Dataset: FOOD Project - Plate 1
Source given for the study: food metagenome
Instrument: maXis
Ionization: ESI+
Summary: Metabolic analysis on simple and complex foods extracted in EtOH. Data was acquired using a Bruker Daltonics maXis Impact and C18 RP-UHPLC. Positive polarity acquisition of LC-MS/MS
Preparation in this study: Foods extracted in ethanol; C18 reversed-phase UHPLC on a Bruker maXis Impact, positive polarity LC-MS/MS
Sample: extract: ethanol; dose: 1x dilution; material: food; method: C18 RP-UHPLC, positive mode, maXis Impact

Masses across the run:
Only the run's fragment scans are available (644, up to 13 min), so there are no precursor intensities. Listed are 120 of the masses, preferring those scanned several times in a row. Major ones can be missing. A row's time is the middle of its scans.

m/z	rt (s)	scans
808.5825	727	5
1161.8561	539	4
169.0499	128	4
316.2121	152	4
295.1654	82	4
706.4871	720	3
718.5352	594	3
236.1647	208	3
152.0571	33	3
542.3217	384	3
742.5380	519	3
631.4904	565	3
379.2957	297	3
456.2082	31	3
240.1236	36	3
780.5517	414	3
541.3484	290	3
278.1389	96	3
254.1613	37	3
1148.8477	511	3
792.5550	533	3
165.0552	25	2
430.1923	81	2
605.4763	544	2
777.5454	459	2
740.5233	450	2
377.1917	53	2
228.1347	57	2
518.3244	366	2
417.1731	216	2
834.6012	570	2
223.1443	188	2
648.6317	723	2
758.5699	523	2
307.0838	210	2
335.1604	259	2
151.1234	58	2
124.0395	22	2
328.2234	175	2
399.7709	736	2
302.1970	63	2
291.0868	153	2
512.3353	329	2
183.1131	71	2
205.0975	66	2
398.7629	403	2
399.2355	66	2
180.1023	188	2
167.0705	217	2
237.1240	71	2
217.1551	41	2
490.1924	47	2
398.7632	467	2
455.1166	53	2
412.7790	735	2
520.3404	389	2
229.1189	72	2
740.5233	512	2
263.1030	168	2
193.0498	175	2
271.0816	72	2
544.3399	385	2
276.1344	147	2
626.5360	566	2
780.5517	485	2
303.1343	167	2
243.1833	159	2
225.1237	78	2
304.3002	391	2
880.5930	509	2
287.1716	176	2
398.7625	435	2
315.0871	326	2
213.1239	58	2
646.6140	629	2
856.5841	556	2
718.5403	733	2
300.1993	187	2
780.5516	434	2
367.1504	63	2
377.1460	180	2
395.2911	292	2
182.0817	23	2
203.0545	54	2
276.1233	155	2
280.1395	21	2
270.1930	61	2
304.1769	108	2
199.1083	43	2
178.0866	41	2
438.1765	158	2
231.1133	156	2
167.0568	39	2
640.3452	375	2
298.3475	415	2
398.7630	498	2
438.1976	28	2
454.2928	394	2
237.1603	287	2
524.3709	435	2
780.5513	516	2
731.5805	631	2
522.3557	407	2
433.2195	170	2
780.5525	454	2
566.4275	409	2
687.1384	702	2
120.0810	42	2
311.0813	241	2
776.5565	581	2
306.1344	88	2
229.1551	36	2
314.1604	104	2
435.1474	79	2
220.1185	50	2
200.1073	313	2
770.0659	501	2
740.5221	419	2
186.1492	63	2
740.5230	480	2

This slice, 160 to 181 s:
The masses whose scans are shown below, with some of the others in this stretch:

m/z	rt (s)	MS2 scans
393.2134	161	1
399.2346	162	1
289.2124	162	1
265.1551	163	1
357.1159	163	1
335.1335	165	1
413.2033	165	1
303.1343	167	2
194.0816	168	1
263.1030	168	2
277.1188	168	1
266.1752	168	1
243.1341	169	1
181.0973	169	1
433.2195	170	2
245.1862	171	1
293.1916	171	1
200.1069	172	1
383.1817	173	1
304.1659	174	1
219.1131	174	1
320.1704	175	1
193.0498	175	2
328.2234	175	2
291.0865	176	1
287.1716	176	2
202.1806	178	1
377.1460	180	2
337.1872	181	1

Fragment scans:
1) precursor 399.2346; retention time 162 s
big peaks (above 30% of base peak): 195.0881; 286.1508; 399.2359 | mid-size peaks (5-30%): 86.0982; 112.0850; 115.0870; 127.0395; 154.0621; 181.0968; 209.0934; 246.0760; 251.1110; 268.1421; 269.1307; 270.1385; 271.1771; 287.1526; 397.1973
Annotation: Fragments with one fitting formula: 127.0395 C6H7O3+, 115.0870 C5H11N2O+. No formula scored well. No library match.

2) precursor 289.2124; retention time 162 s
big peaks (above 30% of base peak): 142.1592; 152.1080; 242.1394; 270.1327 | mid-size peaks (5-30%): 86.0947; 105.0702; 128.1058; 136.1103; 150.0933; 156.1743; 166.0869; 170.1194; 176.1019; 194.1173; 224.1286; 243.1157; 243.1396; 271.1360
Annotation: Fragments with one fitting formula: 156.1743 C10H22N+, 142.1592 C9H20N+. No formula scored well. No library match.

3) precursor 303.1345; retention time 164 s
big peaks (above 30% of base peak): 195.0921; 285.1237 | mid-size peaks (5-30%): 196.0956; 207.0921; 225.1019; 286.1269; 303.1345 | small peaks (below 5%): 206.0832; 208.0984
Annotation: Tentatively Aspergillspin B, OCC(O)C(O)CC(O)c1nccc2c1[nH]c1ccccc12 (C16H18N2O4, [M+H]+).
Possible structures for C16H18N2O4 [M+H]+ (probability): 63% Aspergillspin B, OCC(O)C(O)CC(O)c1nccc2c1[nH]c1ccccc12; 37% none of these
Peak assignments: 303.1345 = C16H19N2O4+ (precursor); 285.1237 = C16H17N2O3+ (H2O lost); 225.1019 = C14H13N2O+ (C2H6O3 lost); 207.0921 = C14H11N2+; 195.0921 = C13H11N2+ (C3H8O4 lost)

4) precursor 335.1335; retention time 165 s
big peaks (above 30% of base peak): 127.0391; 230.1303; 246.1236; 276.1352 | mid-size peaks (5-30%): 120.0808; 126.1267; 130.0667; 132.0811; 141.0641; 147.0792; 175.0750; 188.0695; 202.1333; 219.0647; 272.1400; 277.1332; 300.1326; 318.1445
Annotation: Fragments with one fitting formula: 132.0811 C9H10N+, 127.0391 C6H7O3+, 120.0808 C8H10N+. Possible markers: 120.0808 (phenylalanine immonium). No formula scored well. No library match.

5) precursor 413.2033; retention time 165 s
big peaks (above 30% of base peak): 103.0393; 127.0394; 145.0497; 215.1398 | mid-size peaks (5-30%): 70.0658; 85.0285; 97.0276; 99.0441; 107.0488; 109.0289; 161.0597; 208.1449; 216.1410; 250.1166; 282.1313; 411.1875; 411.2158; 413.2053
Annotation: Fragments with one fitting formula: 127.0394 C6H7O3+, 109.0289 C6H5O2+, 103.0393 C4H7O3+, 85.0285 C4H5O2+, 70.0658 C4H8N+. Possible markers: 70.0658 (proline immonium). Tentative formulas, best first: C18H29N4O7+ 0.13. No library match.

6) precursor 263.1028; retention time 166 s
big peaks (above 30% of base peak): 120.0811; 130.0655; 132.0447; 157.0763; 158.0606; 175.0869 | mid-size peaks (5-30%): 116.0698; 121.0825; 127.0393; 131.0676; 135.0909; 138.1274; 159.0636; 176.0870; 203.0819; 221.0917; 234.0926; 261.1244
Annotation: Likely formula C13H14N2O4 ([M+H]+, ion C13H15N2O4+).
Peak assignments: 221.0917 = C11H13N2O3+ (C2H2O lost); 203.0819 = C11H11N2O2+ (C2H4O2 lost); 175.0869 = C10H11N2O+ (C3H4O3 lost); 158.0606 = C10H8NO+ (C3H7NO3 lost); 157.0763 = C10H9N2+ (C3H6O4 lost); 135.0909 = C8H11N2+ (C5H4O4 lost); 132.0447 = C8H6NO+ (C5H9NO3 lost); 130.0655 = C9H8N+ (C4H7NO4 lost); 127.0393 = C6H7O3+ (C7H8N2O lost); 120.0811 = C8H10N+ (C5H5NO4 lost); 116.0698 = C5H10NO2+ (C8H5NO2 lost)

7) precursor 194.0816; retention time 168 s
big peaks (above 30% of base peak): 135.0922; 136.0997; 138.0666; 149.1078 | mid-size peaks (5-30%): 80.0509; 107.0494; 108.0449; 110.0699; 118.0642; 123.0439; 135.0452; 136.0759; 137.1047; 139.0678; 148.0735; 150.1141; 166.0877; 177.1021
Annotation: Best ion formula, uncertain: C10H12NO3+. Some main peaks are unassigned, so the spectrum may be mixed.

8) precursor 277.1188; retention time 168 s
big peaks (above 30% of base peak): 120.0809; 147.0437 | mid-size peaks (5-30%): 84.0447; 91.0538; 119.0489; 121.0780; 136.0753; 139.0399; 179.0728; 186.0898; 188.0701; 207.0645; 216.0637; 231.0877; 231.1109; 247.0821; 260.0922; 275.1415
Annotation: Likely formula C14H16N2O4 ([M+H]+, ion C14H17N2O4+).
Possible structures for C14H18N2O5 [M+H-H2O]+ (probability): 11% Glutamylphenylalanine, NC(CCC(=O)NC(Cc1ccccc1)C(=O)O)C(=O)O; 89% none of these
Peak assignments: 260.0922 = C14H14NO4+ (NH3 lost); 207.0645 = C11H11O4+ (C3H6N2 lost); 188.0701 = C11H10NO2+ (C3H7NO2 lost); 147.0437 = C9H7O2+ (C5H10N2O2 lost); 139.0399 = C7H7O3+ (C7H10N2O lost); 136.0753 = C8H10NO+ (C6H7NO3 lost); 120.0809 = C8H10N+ (C6H7NO4 lost); 119.0489 = C8H7O+ (C6H10N2O3 lost); 91.0538 = C7H7+ (C7H10N2O4 lost); 84.0447 = C4H6NO+ (C10H11NO3 lost)

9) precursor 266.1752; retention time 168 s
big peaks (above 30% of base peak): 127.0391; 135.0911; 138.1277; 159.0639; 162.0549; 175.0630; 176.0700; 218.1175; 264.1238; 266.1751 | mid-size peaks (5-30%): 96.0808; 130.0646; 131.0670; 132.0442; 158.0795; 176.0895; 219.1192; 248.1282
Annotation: Composition C15H24NO3+; not identified further.

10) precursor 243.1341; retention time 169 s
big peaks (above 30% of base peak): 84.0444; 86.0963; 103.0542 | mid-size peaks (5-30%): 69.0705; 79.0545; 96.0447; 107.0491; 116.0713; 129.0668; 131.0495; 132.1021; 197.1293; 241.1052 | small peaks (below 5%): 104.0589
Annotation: Composition C11H19N2O4+; not identified further.
Peak assignments: 197.1293 = C10H17N2O2+ (CH2O2 lost); 132.1021 = C6H14NO2+ (C5H5NO2 lost); 131.0495 = C9H7O+; 129.0668 = C5H9N2O2+ (C6H10O2 lost); 116.0713 = C5H10NO2+ (C6H9NO2 lost); 107.0491 = C7H7O+ (C4H12N2O3 lost); 103.0542 = C8H7+; 96.0447 = C5H6NO+ (C6H13NO3 lost); 86.0963 = C5H12N+ (C6H7NO4 lost); 84.0444 = C4H6NO+ (C7H13NO3 lost); 79.0545 = C6H7+ (C5H12N2O4 lost); 69.0705 = C5H9+ (C6H10N2O4 lost)

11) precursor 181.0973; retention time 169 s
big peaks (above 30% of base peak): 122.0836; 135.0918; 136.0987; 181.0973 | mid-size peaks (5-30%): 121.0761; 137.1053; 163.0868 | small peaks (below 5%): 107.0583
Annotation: Composition C9H13N2O2+; not identified further.
Peak assignments: 181.0973 = C9H13N2O2+ (precursor); 163.0868 = C9H11N2O+ (H2O lost); 136.0987 = C8H12N2+•; 135.0918 = C8H11N2+ (CH2O2 lost); 122.0836 = C7H10N2+•; 121.0761 = C7H9N2+ (C2H4O2 lost)

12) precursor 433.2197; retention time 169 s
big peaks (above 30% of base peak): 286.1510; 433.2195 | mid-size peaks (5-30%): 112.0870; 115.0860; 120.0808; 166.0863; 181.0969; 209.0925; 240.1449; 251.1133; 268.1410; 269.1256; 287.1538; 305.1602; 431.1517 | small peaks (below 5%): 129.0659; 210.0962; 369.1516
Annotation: Likely formula C20H28N6O5 ([M+H]+, ion C20H29N6O5+). Class: Polypeptides.
Possible structures (probability): 14% N=C(N)NCCCC(NC(=O)C1CCC(=O)N1)C(=O)NC(Cc1ccccc1)C(=O)O as [M+H]+ (in silico); 4% Glu-Arg-Phe, NC(N)=NCCCC(NC(=O)C(N)CCC(=O)O)C(=O)NC(Cc1ccccc1)C(=O)O as [M+H-H2O]+; 82% none of these
Peak assignments: 433.2195 = C20H29N6O5+ (precursor); 305.1602 = C15H21N4O3+ (C5H8N2O2 lost); 286.1510 = C11H20N5O4+ (C9H9NO lost); 269.1256 = C11H17N4O4+ (C9H12N2O lost); 268.1410 = C11H18N5O3+ (C9H11NO2 lost); 251.1133 = C11H15N4O3+ (C9H14N2O2 lost); 240.1449 = C10H18N5O2+ (C10H11NO3 lost); 209.0925 = C10H13N2O3+; 181.0969 = C9H13N2O2+; 166.0863 = C9H12NO2+; 129.0659 = C5H9N2O2+; 120.0808 = C8H10N+; 115.0860 = C5H11N2O+; 112.0870 = C5H10N3+

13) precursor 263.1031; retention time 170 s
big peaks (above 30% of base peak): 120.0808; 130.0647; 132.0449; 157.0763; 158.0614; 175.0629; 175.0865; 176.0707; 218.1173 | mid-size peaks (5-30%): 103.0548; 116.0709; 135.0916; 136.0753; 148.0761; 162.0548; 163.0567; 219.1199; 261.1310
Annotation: Likely formula C13H14N2O4 ([M+H]+, ion C13H15N2O4+).
Peak assignments: 176.0707 = C10H10NO2+ (C3H5NO2 lost); 175.0865 = C10H11N2O+ (C3H4O3 lost); 175.0629 = C10H9NO2+•; 162.0548 = C9H8NO2+ (C4H7NO2 lost); 157.0763 = C10H9N2+ (C3H6O4 lost); 148.0761 = C9H10NO+ (C4H5NO3 lost); 136.0753 = C8H10NO+ (C5H5NO3 lost); 135.0916 = C8H11N2+ (C5H4O4 lost); 132.0449 = C8H6NO+ (C5H9NO3 lost); 130.0647 = C9H8N+ (C4H7NO4 lost); 120.0808 = C8H10N+ (C5H5NO4 lost); 116.0709 = C5H10NO2+ (C8H5NO2 lost); 103.0548 = C8H7+ (C5H8N2O4 lost)

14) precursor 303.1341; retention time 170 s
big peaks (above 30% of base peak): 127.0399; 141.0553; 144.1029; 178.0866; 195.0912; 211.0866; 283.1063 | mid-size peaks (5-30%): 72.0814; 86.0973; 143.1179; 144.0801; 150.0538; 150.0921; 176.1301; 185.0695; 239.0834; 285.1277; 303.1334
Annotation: Best ion formula, uncertain: C16H19N2O4+.
Peak assignments: 303.1334 = C16H19N2O4+ (precursor); 211.0866 = C13H11N2O+ (C3H8O3 lost); 195.0912 = C13H11N2+ (C3H8O4 lost); 178.0866 = C10H12NO2+ (C6H7NO2 lost); 176.1301 = C11H16N2+•; 150.0921 = C9H12NO+ (C7H7NO3 lost); 144.1029 = C7H14NO2+ (C9H5NO2 lost); 144.0801 = C10H10N+ (C6H9NO4 lost); 141.0553 = C7H9O3+ (C9H10N2O lost); 127.0399 = C6H7O3+ (C10H12N2O lost); 86.0973 = C5H12N+; 72.0814 = C4H10N+

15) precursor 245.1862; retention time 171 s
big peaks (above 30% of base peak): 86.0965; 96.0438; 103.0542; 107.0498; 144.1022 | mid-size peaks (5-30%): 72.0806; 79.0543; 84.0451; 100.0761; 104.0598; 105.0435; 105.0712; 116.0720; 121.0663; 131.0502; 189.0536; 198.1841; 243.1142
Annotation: [M+H]+ of C12H24N2O3; a weak lead is H-Ile-Leu-OH, CCC(C)C(N)C(=O)NC(CC(C)C)C(=O)O or something close to it. Class: Carboxylic acids and derivatives. A better scan would help confirm this.
Peak assignments: 144.1022 = C7H14NO2+ (C5H11NO lost); 131.0502 = C9H7O+; 107.0498 = C7H7O+; 103.0542 = C8H7+; 100.0761 = C5H10NO+ (C7H15NO2 lost); 96.0438 = C5H6NO+; 86.0965 = C5H12N+ (C7H13NO3 lost); 84.0451 = C4H6NO+ (C8H19NO2 lost); 79.0543 = C6H7+; 72.0806 = C4H10N+ (C8H15NO3 lost)

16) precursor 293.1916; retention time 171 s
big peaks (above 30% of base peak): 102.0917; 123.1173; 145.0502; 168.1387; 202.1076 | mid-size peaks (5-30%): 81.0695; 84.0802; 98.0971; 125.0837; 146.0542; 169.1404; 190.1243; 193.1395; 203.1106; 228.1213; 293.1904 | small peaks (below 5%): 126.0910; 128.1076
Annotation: Fragments with one fitting formula: 123.1173 C9H15+, 102.0917 C5H12NO+, 98.0971 C6H12N+, 84.0802 C5H10N+, 81.0695 C6H9+. No formula scored well. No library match.

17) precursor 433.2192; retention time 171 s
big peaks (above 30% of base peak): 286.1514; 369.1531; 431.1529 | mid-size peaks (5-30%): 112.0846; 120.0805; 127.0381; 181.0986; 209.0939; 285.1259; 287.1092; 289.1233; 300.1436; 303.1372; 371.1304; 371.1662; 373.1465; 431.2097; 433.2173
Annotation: Composition C20H29N6O5+; not identified further. A better scan would help confirm this.

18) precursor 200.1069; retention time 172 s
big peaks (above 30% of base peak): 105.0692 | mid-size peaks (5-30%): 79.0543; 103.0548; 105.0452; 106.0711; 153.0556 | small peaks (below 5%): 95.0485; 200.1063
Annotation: Composition C13H14NO+; not identified further.
Peak assignments: 200.1063 = C13H14NO+ (precursor); 105.0692 = C8H9+ (C5H5NO lost); 103.0548 = C8H7+ (C5H7NO lost); 95.0485 = C6H7O+ (C7H7N lost); 79.0543 = C6H7+ (C7H7NO lost)

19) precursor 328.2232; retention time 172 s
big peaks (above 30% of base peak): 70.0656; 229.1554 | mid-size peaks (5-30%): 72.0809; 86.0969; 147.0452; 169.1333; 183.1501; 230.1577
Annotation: [M+H]+ of C16H29N3O4; a weak lead is Diprotin B, CC(C)CC(NC(=O)C1CCCN1C(=O)C(N)C(C)C)C(=O)O or something close to it. Class: Carboxylic acids and derivatives.
Possible structures for C16H29N3O4 [M+H]+ (probability): 30% Diprotin B, CC(C)CC(NC(=O)C1CCCN1C(=O)C(N)C(C)C)C(=O)O; 11% CCC(C)C(NC(=O)C1CCCN1C(=O)C(N)C(C)C)C(=O)O; 59% none of these
Peak assignments: 229.1554 = C11H21N2O3+ (C5H9NO lost); 183.1501 = C10H19N2O+ (C6H11NO3 lost); 169.1333 = C9H17N2O+ (C7H13NO3 lost); 147.0452 = C9H7O2+; 86.0969 = C5H12N+; 72.0809 = C4H10N+; 70.0656 = C4H8N+

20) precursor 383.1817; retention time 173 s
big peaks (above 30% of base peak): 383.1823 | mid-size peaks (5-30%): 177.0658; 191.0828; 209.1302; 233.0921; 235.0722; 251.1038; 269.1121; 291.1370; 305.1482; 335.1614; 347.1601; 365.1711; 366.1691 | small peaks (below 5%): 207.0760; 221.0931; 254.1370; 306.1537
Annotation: Best ion formula, uncertain: C18H27N2O7+.
Peak assignments: 383.1823 = C18H27N2O7+ (precursor); 365.1711 = C18H25N2O6+ (H2O lost); 347.1601 = C18H23N2O5+ (2 H2O lost); 335.1614 = C17H23N2O5+ (CH4O2 lost); 269.1121 = C12H17N2O5+ (C6H10O2 lost); 251.1038 = C12H15N2O4+ (C6H12O3 lost); 235.0722 = C11H11N2O4+ (C7H16O3 lost); 233.0921 = C12H13N2O3+ (C6H14O4 lost); 221.0931 = C11H13N2O3+ (C7H14O4 lost); 207.0760 = C10H11N2O3+ (C8H16O4 lost); 191.0828 = C10H11N2O2+ (C8H16O5 lost); 177.0658 = C9H9N2O2+

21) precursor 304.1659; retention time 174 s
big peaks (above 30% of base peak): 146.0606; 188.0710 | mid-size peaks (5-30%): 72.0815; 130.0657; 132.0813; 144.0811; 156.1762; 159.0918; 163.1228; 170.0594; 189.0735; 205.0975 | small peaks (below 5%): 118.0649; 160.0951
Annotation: [M+H]+ of C16H21N3O3; a weak lead is Val-trp, CC(C)C(N)C(=O)NC(Cc1c[nH]c2ccccc12)C(=O)O or something close to it. Class: Carboxylic acids and derivatives.
Peak assignments: 205.0975 = C11H13N2O2+ (C5H9NO lost); 188.0710 = C11H10NO2+ (C5H12N2O lost); 170.0594 = C11H8NO+ (C5H14N2O2 lost); 163.1228 = C10H15N2+ (C6H7NO3 lost); 159.0918 = C10H11N2+ (C6H11NO3 lost); 146.0606 = C9H8NO+ (C7H14N2O2 lost); 144.0811 = C10H10N+ (C6H12N2O3 lost); 132.0813 = C9H10N+ (C7H12N2O3 lost); 130.0657 = C9H8N+ (C7H14N2O3 lost); 118.0649 = C8H8N+ (C8H14N2O3 lost); 72.0815 = C4H10N+

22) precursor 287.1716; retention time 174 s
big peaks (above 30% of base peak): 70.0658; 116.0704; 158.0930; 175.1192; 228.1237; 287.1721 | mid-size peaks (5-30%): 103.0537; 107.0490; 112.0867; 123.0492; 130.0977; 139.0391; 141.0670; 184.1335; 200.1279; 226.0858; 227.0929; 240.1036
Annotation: Likely formula C12H22N4O4 ([M+H]+, ion C12H23N4O4+).
Possible structures for C12H22N4O4 [M+H]+ (probability): 7% CCCCC(=O)C(=O)NC(CCCNC(=N)N)C(=O)O (in silico); 4% CC(=O)CCCC(=O)NC(CCCNC(=N)N)C(=O)O (in silico); 4% CC(C)CC(=O)C(=O)NC(CCCNC(=N)N)C(=O)O (in silico); 85% none of these
Peak assignments: 287.1721 = C12H23N4O4+ (precursor); 228.1237 = C11H18NO4+ (CH5N3 lost); 200.1279 = C10H18NO3+ (C2H5N3O lost); 184.1335 = C10H18NO2+ (C2H5N3O2 lost); 175.1192 = C6H15N4O2+ (C6H8O2 lost); 158.0930 = C6H12N3O2+ (C6H11NO2 lost); 141.0670 = C6H9N2O2+ (C6H14N2O2 lost); 139.0391 = C7H7O3+ (C5H16N4O lost); 130.0977 = C5H12N3O+ (C7H11NO3 lost); 116.0704 = C5H10NO2+ (C7H13N3O2 lost); 112.0867 = C5H10N3+ (C7H13NO4 lost); 107.0490 = C7H7O+ (C5H16N4O3 lost); 103.0537 = C8H7+; 70.0658 = C4H8N+

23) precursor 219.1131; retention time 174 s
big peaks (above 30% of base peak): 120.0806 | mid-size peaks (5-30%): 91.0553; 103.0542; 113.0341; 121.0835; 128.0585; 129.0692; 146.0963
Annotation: Likely formula C12H14N2O2 ([M+H]+, ion C12H15N2O2+).
Possible structures for C12H14N2O2 [M+H]+ (probability): 45% Cyclo(L-Phe-Ala), CC1NC(=O)C(Cc2ccccc2)NC1=O; 55% none of these
Peak assignments: 146.0963 = C10H12N+ (C2H3NO2 lost); 129.0692 = C10H9+ (C2H6N2O2 lost); 120.0806 = C8H10N+ (C4H5NO2 lost); 113.0341 = C4H5N2O2+ (C8H10 lost); 103.0542 = C8H7+ (C4H8N2O2 lost)

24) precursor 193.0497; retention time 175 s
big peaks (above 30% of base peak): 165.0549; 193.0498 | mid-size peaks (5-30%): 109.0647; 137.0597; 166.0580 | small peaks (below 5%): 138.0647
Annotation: Composition C10H9O4+; not identified further.
Peak assignments: 193.0498 = C10H9O4+ (precursor); 165.0549 = C9H9O3+ (CO lost); 137.0597 = C8H9O2+ (C2O2 lost); 109.0647 = C7H9O+ (C3O3 lost)

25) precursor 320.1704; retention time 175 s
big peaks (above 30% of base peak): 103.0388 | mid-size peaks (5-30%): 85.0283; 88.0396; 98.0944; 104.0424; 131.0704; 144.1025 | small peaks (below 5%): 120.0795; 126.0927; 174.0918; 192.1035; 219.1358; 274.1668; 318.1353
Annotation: Likely formula C14H25NO7 ([M+H]+, ion C14H26NO7+).
Peak assignments: 174.0918 = C11H12NO+; 144.1025 = C7H14NO2+ (C7H12O5 lost); 131.0704 = C6H11O3+ (C8H15NO4 lost); 103.0388 = C4H7O3+; 88.0396 = C3H6NO2+; 85.0283 = C4H5O2+

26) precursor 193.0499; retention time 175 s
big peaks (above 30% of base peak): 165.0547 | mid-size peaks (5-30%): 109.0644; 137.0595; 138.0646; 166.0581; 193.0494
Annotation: Composition C10H9O4+; not identified further.
Peak assignments: 193.0494 = C10H9O4+ (precursor); 165.0547 = C9H9O3+ (CO lost); 137.0595 = C8H9O2+ (C2O2 lost); 109.0644 = C7H9O+ (C3O3 lost)

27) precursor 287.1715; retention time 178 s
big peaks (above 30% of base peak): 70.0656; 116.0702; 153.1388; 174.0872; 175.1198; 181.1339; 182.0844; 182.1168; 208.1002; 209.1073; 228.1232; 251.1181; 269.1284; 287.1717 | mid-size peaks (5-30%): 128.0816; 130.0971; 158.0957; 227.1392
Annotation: Likely formula C12H22N4O4 ([M+H]+, ion C12H23N4O4+). A better scan would help confirm this.
Possible structures for C12H22N4O4 [M+H]+ (probability): 5% CCCCC(=O)C(=O)NC(CCCNC(=N)N)C(=O)O (in silico); 3% CC(=O)CCCC(=O)NC(CCCNC(=N)N)C(=O)O (in silico); 3% CC(C)CC(=O)C(=O)NC(CCCNC(=N)N)C(=O)O (in silico); 89% none of these
Peak assignments: 287.1717 = C12H23N4O4+ (precursor); 228.1232 = C11H18NO4+ (CH5N3 lost); 227.1392 = C11H19N2O3+ (CH4N2O lost); 181.1339 = C10H17N2O+ (C2H6N2O3 lost); 175.1198 = C6H15N4O2+ (C6H8O2 lost); 174.0872 = C6H12N3O3+ (C6H11NO lost); 158.0957 = C11H12N+; 153.1388 = C9H17N2+ (C3H6N2O4 lost); 130.0971 = C5H12N3O+ (C7H11NO3 lost); 128.0816 = C5H10N3O+ (C7H13NO3 lost); 116.0702 = C5H10NO2+ (C7H13N3O2 lost); 70.0656 = C4H8N+

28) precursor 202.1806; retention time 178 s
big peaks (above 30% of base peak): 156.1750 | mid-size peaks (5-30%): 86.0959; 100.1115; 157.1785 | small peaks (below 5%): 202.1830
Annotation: Likely formula C11H23NO2 ([M+H]+, ion C11H24NO2+).
Peak assignments: 156.1750 = C10H22N+ (CH2O2 lost); 100.1115 = C6H14N+ (C5H10O2 lost); 86.0959 = C5H12N+ (C6H12O2 lost)

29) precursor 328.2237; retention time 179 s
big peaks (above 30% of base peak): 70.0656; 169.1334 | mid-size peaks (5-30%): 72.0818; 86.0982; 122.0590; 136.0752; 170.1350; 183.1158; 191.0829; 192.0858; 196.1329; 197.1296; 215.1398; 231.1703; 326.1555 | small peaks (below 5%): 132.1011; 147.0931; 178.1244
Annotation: Likely formula C16H29N3O4 ([M+H]+, ion C16H30N3O4+).
Possible structures for C16H29N3O4 [M+H]+ (probability): 20% Pro-Val-Ile, CCC(C)C(NC(=O)C(NC(=O)C1CCCN1)C(C)C)C(=O)O; 9% Diprotin B, CC(C)CC(NC(=O)C1CCCN1C(=O)C(N)C(C)C)C(=O)O; 8% CCC(C)C(NC(=O)C1CCCN1C(=O)C(N)C(C)C)C(=O)O; 63% none of these
Peak assignments: 231.1703 = C11H23N2O3+ (C5H7NO lost); 215.1398 = C10H19N2O3+ (C6H11NO lost); 197.1296 = C10H17N2O2+ (C6H13NO2 lost); 196.1329 = C11H18NO2+ (C5H12N2O2 lost); 169.1334 = C9H17N2O+ (C7H13NO3 lost); 136.0752 = C8H10NO+ (C8H20N2O3 lost); 132.1011 = C6H14NO2+ (C10H16N2O2 lost); 72.0818 = C4H10N+; 70.0656 = C4H8N+

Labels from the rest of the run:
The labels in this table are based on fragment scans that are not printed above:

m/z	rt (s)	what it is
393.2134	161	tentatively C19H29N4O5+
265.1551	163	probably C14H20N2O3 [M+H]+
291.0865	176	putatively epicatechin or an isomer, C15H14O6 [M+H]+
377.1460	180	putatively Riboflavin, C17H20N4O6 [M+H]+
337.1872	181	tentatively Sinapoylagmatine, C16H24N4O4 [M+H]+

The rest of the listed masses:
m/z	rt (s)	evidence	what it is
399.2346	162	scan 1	unlabelled
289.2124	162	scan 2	unlabelled
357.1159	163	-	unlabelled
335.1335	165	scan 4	unlabelled
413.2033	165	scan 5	unlabelled
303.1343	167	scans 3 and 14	tentatively Aspergillspin B, C16H18N2O4 [M+H]+
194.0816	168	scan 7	tentatively C10H12NO3+ (the spectrum may be mixed)
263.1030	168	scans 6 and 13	probably C13H14N2O4 [M+H]+
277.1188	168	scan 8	probably C14H16N2O4 [M+H]+
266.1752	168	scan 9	probably C15H24NO3+
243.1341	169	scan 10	C11H19N2O4+
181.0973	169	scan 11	C9H13N2O2+
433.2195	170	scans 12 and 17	probably C20H28N6O5 [M+H]+
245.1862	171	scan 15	tentatively H-Ile-Leu-OH or an isomer, C12H24N2O3 [M+H]+
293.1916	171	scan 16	unlabelled
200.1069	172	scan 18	C13H14NO+
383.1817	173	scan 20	tentatively C18H27N2O7+
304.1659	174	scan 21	tentatively Val-trp or an isomer, C16H21N3O3 [M+H]+
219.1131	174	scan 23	probably C12H14N2O2 [M+H]+
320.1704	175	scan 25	probably C14H25NO7 [M+H]+
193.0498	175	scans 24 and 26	C10H9O4+
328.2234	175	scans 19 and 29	tentatively Diprotin B or an isomer, C16H29N3O4 [M+H]+
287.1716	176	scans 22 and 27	probably C12H22N4O4 [M+H]+
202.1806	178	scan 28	probably C11H23NO2 [M+H]+